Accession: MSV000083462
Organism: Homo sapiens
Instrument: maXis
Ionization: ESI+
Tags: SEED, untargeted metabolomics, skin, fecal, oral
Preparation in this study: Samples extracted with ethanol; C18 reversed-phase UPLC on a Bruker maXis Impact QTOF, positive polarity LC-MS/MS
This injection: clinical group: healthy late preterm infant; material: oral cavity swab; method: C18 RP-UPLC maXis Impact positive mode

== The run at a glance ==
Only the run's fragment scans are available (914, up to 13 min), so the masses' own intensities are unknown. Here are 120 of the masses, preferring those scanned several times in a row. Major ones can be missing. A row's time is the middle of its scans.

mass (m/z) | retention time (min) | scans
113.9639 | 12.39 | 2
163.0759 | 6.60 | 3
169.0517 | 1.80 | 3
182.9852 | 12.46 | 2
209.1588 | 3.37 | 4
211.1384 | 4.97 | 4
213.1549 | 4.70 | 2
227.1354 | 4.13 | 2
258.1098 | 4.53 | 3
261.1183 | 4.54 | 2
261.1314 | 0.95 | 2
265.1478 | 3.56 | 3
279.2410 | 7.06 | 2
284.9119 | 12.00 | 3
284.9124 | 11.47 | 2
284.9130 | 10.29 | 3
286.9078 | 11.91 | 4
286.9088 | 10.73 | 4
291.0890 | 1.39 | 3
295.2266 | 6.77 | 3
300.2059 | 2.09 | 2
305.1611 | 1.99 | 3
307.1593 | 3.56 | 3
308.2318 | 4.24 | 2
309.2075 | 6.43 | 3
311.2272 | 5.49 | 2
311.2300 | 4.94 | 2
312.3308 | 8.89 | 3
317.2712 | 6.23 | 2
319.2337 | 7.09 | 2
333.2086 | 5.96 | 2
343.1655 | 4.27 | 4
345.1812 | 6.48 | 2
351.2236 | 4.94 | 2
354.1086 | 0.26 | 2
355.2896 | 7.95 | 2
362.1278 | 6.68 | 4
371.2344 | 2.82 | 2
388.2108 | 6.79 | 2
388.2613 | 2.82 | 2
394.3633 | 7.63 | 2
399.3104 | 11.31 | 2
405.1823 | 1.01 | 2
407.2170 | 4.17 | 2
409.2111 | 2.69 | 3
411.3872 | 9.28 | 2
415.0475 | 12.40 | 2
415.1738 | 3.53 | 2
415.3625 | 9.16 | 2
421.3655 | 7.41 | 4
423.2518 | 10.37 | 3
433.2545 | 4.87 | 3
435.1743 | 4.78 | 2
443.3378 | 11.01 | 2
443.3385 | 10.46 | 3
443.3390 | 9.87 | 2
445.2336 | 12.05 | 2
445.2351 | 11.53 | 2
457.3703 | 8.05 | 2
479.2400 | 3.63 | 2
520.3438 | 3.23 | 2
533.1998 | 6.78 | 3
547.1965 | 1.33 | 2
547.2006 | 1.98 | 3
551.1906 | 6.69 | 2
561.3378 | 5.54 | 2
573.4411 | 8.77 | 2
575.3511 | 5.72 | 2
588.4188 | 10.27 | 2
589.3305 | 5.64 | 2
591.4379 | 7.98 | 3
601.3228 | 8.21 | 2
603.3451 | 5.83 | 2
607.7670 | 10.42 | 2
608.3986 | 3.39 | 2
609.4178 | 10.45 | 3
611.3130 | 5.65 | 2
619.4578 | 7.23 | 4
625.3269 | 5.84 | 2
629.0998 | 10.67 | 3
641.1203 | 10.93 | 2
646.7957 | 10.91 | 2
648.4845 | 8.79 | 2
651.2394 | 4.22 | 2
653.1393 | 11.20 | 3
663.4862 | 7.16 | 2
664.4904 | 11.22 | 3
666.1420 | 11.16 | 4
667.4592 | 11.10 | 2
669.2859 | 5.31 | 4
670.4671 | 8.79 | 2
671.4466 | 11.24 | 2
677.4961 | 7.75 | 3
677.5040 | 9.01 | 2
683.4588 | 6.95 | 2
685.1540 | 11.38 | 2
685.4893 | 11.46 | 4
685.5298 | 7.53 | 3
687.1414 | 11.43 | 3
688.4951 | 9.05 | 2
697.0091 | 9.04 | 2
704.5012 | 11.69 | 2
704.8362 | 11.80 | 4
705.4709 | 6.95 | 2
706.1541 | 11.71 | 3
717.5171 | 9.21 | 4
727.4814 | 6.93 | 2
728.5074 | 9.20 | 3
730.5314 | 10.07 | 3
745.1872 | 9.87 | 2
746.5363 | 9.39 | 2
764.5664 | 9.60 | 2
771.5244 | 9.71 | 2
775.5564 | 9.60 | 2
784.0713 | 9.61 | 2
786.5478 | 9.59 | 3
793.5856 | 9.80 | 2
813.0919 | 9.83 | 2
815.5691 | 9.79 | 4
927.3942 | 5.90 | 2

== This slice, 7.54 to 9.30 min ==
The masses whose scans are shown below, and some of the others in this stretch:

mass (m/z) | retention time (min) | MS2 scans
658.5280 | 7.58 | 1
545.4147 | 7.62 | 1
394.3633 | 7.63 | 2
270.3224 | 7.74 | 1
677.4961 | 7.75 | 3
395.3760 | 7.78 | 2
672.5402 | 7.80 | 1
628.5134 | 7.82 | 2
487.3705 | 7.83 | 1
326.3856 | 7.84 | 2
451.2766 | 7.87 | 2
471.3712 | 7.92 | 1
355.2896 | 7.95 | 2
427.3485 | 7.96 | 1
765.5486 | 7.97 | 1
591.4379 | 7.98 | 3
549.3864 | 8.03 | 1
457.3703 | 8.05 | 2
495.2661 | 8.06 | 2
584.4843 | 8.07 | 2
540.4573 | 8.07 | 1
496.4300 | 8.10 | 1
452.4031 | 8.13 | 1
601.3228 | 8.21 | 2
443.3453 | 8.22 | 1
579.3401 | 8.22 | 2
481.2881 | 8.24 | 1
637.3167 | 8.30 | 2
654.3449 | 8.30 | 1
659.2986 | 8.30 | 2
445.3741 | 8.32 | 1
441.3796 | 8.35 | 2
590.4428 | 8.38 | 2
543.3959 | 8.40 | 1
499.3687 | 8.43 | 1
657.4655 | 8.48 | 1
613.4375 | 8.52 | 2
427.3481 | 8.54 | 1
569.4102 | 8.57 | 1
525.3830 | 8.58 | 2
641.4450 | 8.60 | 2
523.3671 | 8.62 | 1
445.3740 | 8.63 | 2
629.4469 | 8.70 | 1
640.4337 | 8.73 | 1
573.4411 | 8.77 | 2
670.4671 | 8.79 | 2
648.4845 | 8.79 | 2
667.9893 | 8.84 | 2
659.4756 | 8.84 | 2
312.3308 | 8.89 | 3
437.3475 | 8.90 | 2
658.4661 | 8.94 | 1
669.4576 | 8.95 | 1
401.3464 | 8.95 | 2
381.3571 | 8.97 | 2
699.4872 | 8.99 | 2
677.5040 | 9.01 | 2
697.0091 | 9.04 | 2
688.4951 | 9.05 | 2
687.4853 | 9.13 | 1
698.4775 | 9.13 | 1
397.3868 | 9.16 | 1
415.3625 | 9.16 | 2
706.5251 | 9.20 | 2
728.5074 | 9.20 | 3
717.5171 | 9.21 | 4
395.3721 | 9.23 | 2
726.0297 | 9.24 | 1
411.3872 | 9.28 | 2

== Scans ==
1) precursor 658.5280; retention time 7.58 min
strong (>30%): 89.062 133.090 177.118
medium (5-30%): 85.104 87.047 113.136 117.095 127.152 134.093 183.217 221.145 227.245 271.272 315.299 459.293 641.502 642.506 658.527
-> Best ion formula, uncertain: C37H72NO8+. The call may need more than this one scan. Some main peaks are unassigned, so the spectrum may be mixed.

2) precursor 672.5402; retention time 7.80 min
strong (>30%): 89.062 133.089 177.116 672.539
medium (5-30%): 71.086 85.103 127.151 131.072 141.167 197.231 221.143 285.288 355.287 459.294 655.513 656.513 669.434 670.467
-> Mass differences fit NH3 to 655.513. Candidate ion formulas, none certain: C38H74NO8+, score 0.65. Assuming C38H74NO8+: assigned product ions: 656.513 C37H70NO8+, 655.513 C38H71O8+, 459.294 C24H43O8+, 131.072 C6H11O3+, 85.103 C6H13+, 71.086 C5H11+. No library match.

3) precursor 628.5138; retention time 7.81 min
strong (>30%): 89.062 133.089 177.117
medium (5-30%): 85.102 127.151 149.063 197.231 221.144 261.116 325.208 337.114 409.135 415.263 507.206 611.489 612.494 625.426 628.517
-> Mass differences fit NH3 to 611.489. By mass alone: 85.102 C6H13+. No confident formula. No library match.

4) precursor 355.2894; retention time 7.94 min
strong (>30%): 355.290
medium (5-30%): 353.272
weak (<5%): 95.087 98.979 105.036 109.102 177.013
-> By mass alone: 109.102 C8H13+, 95.087 C7H11+. No confident formula. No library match.

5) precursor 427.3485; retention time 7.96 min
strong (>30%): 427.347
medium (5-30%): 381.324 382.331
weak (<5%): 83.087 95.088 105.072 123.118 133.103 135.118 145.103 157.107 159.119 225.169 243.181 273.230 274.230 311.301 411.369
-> Mass differences fit CH3NO to 382.331. By mass alone: 135.118 C10H15+, 123.118 C9H15+, 83.087 C6H11+. No confident formula. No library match.

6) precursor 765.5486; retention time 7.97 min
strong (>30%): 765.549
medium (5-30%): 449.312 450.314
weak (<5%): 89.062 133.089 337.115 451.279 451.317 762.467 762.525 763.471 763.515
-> Best ion formula, uncertain: C42H79NaO8P+. Another ion of the same compound would help confirm this.

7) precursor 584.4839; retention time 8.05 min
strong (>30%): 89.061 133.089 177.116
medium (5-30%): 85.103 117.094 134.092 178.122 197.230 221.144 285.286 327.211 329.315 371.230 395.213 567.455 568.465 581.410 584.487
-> Best ion formula, uncertain: C34H66NO6+. The call may need more than this one scan.

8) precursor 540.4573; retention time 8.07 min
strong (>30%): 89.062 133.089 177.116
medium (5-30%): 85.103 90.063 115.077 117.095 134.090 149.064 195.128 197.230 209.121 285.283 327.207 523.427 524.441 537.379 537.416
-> Best ion formula, uncertain: C32H62NO5+. This scan alone may not settle the call.
Peaks:
  m/z 115.077 C6H11O2+

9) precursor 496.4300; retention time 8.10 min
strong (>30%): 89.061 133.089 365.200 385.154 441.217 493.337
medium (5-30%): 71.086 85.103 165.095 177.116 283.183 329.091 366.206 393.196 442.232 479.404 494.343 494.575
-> Mass differences fit NH3 to 479.404. By mass alone: 89.061 C4H9O2+, 85.103 C6H13+, 71.086 C5H11+. Possible markers: 89.061 (polyethylene glycol unit). No confident formula. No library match.

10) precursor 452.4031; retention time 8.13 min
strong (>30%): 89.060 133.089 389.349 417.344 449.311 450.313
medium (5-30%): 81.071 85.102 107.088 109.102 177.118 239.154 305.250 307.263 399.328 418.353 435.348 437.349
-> By mass alone: 107.088 C8H11+, 89.060 C4H9O2+, 85.102 C6H13+, 81.071 C6H9+. Possible markers: 89.060 (polyethylene glycol unit). No confident formula. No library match.

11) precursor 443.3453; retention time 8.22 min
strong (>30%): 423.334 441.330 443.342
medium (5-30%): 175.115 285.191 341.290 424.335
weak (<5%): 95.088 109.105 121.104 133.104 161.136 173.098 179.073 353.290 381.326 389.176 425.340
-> Best ion formula, uncertain: C29H45O3+. What was isolated is the M+2 isotope of that ion.

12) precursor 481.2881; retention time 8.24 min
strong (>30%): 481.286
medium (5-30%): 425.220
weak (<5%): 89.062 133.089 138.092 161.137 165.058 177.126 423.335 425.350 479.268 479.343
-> Best ion formula, uncertain: C32H37N2O2+. This scan alone may not settle the call.
Peaks:
  m/z 138.092 C8H12NO+
  m/z 177.126 C12H17O+
  m/z 425.220 C28H29N2O2+ (loss of C4H8)
  m/z 481.286 C32H37N2O2+ (precursor)
Possible structures for C32H36N2O2 [M+H]+ (probability):
  4-[4-(4-butoxyanilino)phenyl]-N-(4-butoxyphenyl)aniline, CCCCOc1ccc(Nc2ccc(-c3ccc(Nc4ccc(OCCCC)cc4)cc3)cc2)cc1 (0.06)
  CCCCn1c2cc3c(=O)c4c(C)cc(C)cc4n(CCCC)c3cc2c(=O)c2c(C)cc(C)cc21 (0.05)
  2,5,9-tributyl-12H-quinolino[2,3-b]acridine-7,14-dione, CCCCc1ccc2[nH]c3cc4c(=O)c5cc(CCCC)ccc5n(CCCC)c4cc3c(=O)c2c1 (0.03)
  other (0.86)

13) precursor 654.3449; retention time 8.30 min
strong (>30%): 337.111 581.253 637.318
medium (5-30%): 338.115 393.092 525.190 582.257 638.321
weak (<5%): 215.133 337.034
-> Mass differences fit NH3 to 637.318. Candidate ion formulas, none certain: C33H52NO12+, score 0.12. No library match.

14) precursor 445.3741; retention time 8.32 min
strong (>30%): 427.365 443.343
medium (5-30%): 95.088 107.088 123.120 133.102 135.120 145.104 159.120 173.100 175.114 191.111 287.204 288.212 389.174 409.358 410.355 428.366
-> Mass differences fit H2O to 427.365. No confident formula. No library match.

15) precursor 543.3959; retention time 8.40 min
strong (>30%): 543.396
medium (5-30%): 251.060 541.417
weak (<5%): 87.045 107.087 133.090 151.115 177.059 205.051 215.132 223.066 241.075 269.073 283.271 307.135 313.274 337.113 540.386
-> By mass alone: 107.087 C8H11+, 87.045 C4H7O2+. No confident formula. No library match.

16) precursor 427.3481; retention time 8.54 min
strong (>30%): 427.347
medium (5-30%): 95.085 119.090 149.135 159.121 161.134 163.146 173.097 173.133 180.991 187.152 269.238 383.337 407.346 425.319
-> Best ion formula, uncertain: C29H48P+.

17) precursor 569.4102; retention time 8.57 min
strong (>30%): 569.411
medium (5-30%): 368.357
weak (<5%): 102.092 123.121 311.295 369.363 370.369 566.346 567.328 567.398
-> Candidate ion formulas, none certain: C38H53N2O2+, score 0.10. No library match.

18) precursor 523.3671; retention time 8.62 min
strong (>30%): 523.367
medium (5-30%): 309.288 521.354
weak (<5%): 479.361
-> Best ion formula, uncertain: C28H52NaO7+. This scan alone may not settle the call.

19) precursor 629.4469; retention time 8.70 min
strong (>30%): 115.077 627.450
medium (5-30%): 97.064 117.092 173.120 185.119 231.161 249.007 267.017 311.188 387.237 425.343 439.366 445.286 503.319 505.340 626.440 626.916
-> Best ion formula, uncertain: C36H62NaO7+. This scan alone may not settle the call.
Peaks:
  m/z 115.077 C6H11O2+
  m/z 117.092 C6H13O2+
  m/z 185.119 C10H17O3+
  m/z 231.161 C12H23O4+
  m/z 311.188 C17H27O5+

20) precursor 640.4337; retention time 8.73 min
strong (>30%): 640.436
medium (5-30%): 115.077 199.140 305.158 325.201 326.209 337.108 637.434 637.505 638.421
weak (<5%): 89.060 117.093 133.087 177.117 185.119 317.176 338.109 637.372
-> By mass alone: 117.093 C6H13O2+, 115.077 C6H11O2+, 89.060 C4H9O2+. Possible markers: 89.060 (polyethylene glycol unit). No confident formula. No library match.

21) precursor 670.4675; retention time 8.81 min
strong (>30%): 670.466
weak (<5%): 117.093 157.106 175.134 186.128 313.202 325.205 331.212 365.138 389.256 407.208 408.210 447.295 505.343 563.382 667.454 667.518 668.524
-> By mass alone: 117.093 C6H13O2+. No confident formula. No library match.

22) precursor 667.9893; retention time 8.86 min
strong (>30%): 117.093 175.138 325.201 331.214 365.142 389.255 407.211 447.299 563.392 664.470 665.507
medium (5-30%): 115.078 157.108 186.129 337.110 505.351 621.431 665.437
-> By mass alone: 117.093 C6H13O2+. No confident formula. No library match.

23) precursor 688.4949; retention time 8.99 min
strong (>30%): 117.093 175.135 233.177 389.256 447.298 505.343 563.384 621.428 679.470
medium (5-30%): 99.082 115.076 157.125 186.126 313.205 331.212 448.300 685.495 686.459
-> Best ion formula, uncertain: C37H70NO10+. Another ion of the same compound would help confirm this.
Peaks:
  m/z 99.082 C6H11O+
  m/z 115.076 C6H11O2+
  m/z 117.093 C6H13O2+
  m/z 233.177 C12H25O4+
  m/z 331.212 C17H31O6+
  m/z 389.256 C20H37O7+
  m/z 447.298 C23H43O8+
  m/z 505.343 C26H49O9+
  m/z 563.384 C29H55O10+

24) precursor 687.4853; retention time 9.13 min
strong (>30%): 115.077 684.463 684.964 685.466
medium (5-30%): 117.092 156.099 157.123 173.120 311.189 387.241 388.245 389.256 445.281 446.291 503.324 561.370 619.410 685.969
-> No confident formula. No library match.

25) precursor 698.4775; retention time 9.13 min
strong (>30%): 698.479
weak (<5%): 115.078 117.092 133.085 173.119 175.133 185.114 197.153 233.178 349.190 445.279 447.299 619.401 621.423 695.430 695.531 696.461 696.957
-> Best ion formula, uncertain: C38H69NO8P+. This scan alone may not settle the call.

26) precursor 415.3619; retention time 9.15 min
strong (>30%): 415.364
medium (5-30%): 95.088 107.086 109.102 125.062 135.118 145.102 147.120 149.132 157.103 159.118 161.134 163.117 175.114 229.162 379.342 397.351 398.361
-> Mass differences fit H2O to 397.351, 2 H2O to 379.342. By mass alone: 135.118 C10H15+, 107.086 C8H11+. No confident formula. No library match.

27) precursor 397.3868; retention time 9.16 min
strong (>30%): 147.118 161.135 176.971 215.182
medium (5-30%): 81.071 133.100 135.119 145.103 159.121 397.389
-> Best ion formula, uncertain: C29H49+. This scan alone may not settle the call.
Peaks:
  m/z 81.071 C6H9+
  m/z 133.100 C10H13+
  m/z 135.119 C10H15+
  m/z 145.103 C11H13+
  m/z 147.118 C11H15+

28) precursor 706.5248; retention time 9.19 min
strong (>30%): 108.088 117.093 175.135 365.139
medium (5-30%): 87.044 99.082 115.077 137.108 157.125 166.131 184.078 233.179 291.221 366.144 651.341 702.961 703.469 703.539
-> Best ion formula, uncertain: C41H73NO6P+. Another ion of the same compound would help confirm this.

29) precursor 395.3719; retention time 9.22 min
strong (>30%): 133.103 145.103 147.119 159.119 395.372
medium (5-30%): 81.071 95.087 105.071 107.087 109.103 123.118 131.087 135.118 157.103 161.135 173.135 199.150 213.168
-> Best ion formula, uncertain: C29H47+. This scan alone may not settle the call.
Peaks:
  m/z 81.071 C6H9+
  m/z 95.087 C7H11+
  m/z 105.071 C8H9+
  m/z 107.087 C8H11+
  m/z 109.103 C8H13+
  m/z 123.118 C9H15+
  m/z 131.087 C10H11+
  m/z 133.103 C10H13+
  m/z 135.118 C10H15+
  m/z 145.103 C11H13+
  m/z 147.119 C11H15+
  m/z 157.103 C12H13+
  m/z 161.135 C12H17+
  m/z 199.150 C15H19+
  m/z 395.372 C29H47+ (precursor)
Possible structures (probability):
  Ikshusterol, CCC(CCC(C)C1CCC2C3C(O)C=C4CC(O)CCC4(C)C3CCC12C)C(C)C as [M+H-2H2O]+ (0.13)
  Stigmast-4-ene-3,6-diol, CCC(CCC(C)C1CCC2C3CC(O)C4=CC(O)CCC4(C)C3CCC12C)C(C)C as [M+H-2H2O]+ (0.03)
  CCC(CCC(C)C1CCC2C3C=CC4=CC=CCC4(C)C3CCC12C)C(C)C as [M+H]+ (0.03)
  other (0.81)

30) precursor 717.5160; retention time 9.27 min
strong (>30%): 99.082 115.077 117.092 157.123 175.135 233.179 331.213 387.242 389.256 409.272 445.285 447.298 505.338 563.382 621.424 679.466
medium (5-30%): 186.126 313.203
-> Candidate ion formulas, none certain: C40H69N4O7+, score 0.10. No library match.

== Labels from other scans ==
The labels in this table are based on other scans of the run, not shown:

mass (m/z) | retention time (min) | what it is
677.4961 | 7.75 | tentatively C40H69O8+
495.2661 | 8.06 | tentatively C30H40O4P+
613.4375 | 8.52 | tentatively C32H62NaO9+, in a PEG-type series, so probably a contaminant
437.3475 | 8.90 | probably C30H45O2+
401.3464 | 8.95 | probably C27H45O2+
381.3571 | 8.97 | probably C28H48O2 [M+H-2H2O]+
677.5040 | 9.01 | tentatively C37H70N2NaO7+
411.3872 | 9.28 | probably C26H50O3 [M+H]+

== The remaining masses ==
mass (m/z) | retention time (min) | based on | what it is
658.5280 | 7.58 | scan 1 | tentatively C37H72NO8+ (the spectrum may be mixed)
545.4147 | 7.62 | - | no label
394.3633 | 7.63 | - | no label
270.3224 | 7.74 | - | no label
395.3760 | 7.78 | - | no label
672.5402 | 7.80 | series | likely an ethoxylated polymer, in a series with steps of C2H4O
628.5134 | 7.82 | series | likely an ethoxylated polymer, in a series with steps of C2H4O
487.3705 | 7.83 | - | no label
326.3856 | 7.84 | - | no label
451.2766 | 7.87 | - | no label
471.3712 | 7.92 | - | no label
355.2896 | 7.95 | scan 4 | no label
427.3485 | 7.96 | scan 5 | no label
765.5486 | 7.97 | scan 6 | tentatively C42H79NaO8P+
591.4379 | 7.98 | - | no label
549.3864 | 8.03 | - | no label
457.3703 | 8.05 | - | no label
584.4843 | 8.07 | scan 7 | tentatively C34H66NO6+, in a PEG-type series, so probably a contaminant
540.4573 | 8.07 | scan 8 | tentatively C32H62NO5+, in a PEG-type series, so probably a contaminant
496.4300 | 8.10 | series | likely an ethoxylated polymer, in a series with steps of C2H4O
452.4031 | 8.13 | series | likely an ethoxylated polymer, in a series with steps of C2H4O
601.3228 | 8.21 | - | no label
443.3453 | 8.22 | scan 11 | perhaps an isotope peak of C29H45O3+
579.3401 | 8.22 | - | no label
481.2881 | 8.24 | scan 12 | tentatively C32H37N2O2+
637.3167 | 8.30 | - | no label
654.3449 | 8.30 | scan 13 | no label
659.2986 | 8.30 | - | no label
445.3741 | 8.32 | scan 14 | no label
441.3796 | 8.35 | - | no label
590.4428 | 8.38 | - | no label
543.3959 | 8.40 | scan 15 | no label
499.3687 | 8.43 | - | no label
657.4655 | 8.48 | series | likely an ethoxylated polymer, in a series with steps of C2H4O
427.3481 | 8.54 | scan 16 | tentatively C29H48P+
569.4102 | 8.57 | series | likely an ethoxylated polymer, in a series with steps of C2H4O
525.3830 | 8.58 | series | likely an ethoxylated polymer, in a series with steps of C2H4O
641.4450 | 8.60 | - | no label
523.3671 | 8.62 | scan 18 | tentatively C28H52NaO7+
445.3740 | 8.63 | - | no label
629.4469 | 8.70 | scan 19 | tentatively C36H62NaO7+
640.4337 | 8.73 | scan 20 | no label
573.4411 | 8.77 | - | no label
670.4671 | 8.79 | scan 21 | no label
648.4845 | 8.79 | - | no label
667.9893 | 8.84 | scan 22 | no label
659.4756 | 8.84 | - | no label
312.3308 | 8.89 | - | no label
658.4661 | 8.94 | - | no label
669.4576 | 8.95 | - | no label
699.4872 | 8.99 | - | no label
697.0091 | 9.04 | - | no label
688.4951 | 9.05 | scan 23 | tentatively C37H70NO10+
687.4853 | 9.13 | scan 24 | no label
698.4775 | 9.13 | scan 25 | tentatively C38H69NO8P+
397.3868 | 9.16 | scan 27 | tentatively C29H49+
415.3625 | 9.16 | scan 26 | no label
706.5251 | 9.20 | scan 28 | tentatively C41H73NO6P+
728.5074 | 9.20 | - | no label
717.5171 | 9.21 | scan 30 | no label
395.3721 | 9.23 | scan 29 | tentatively C29H47+
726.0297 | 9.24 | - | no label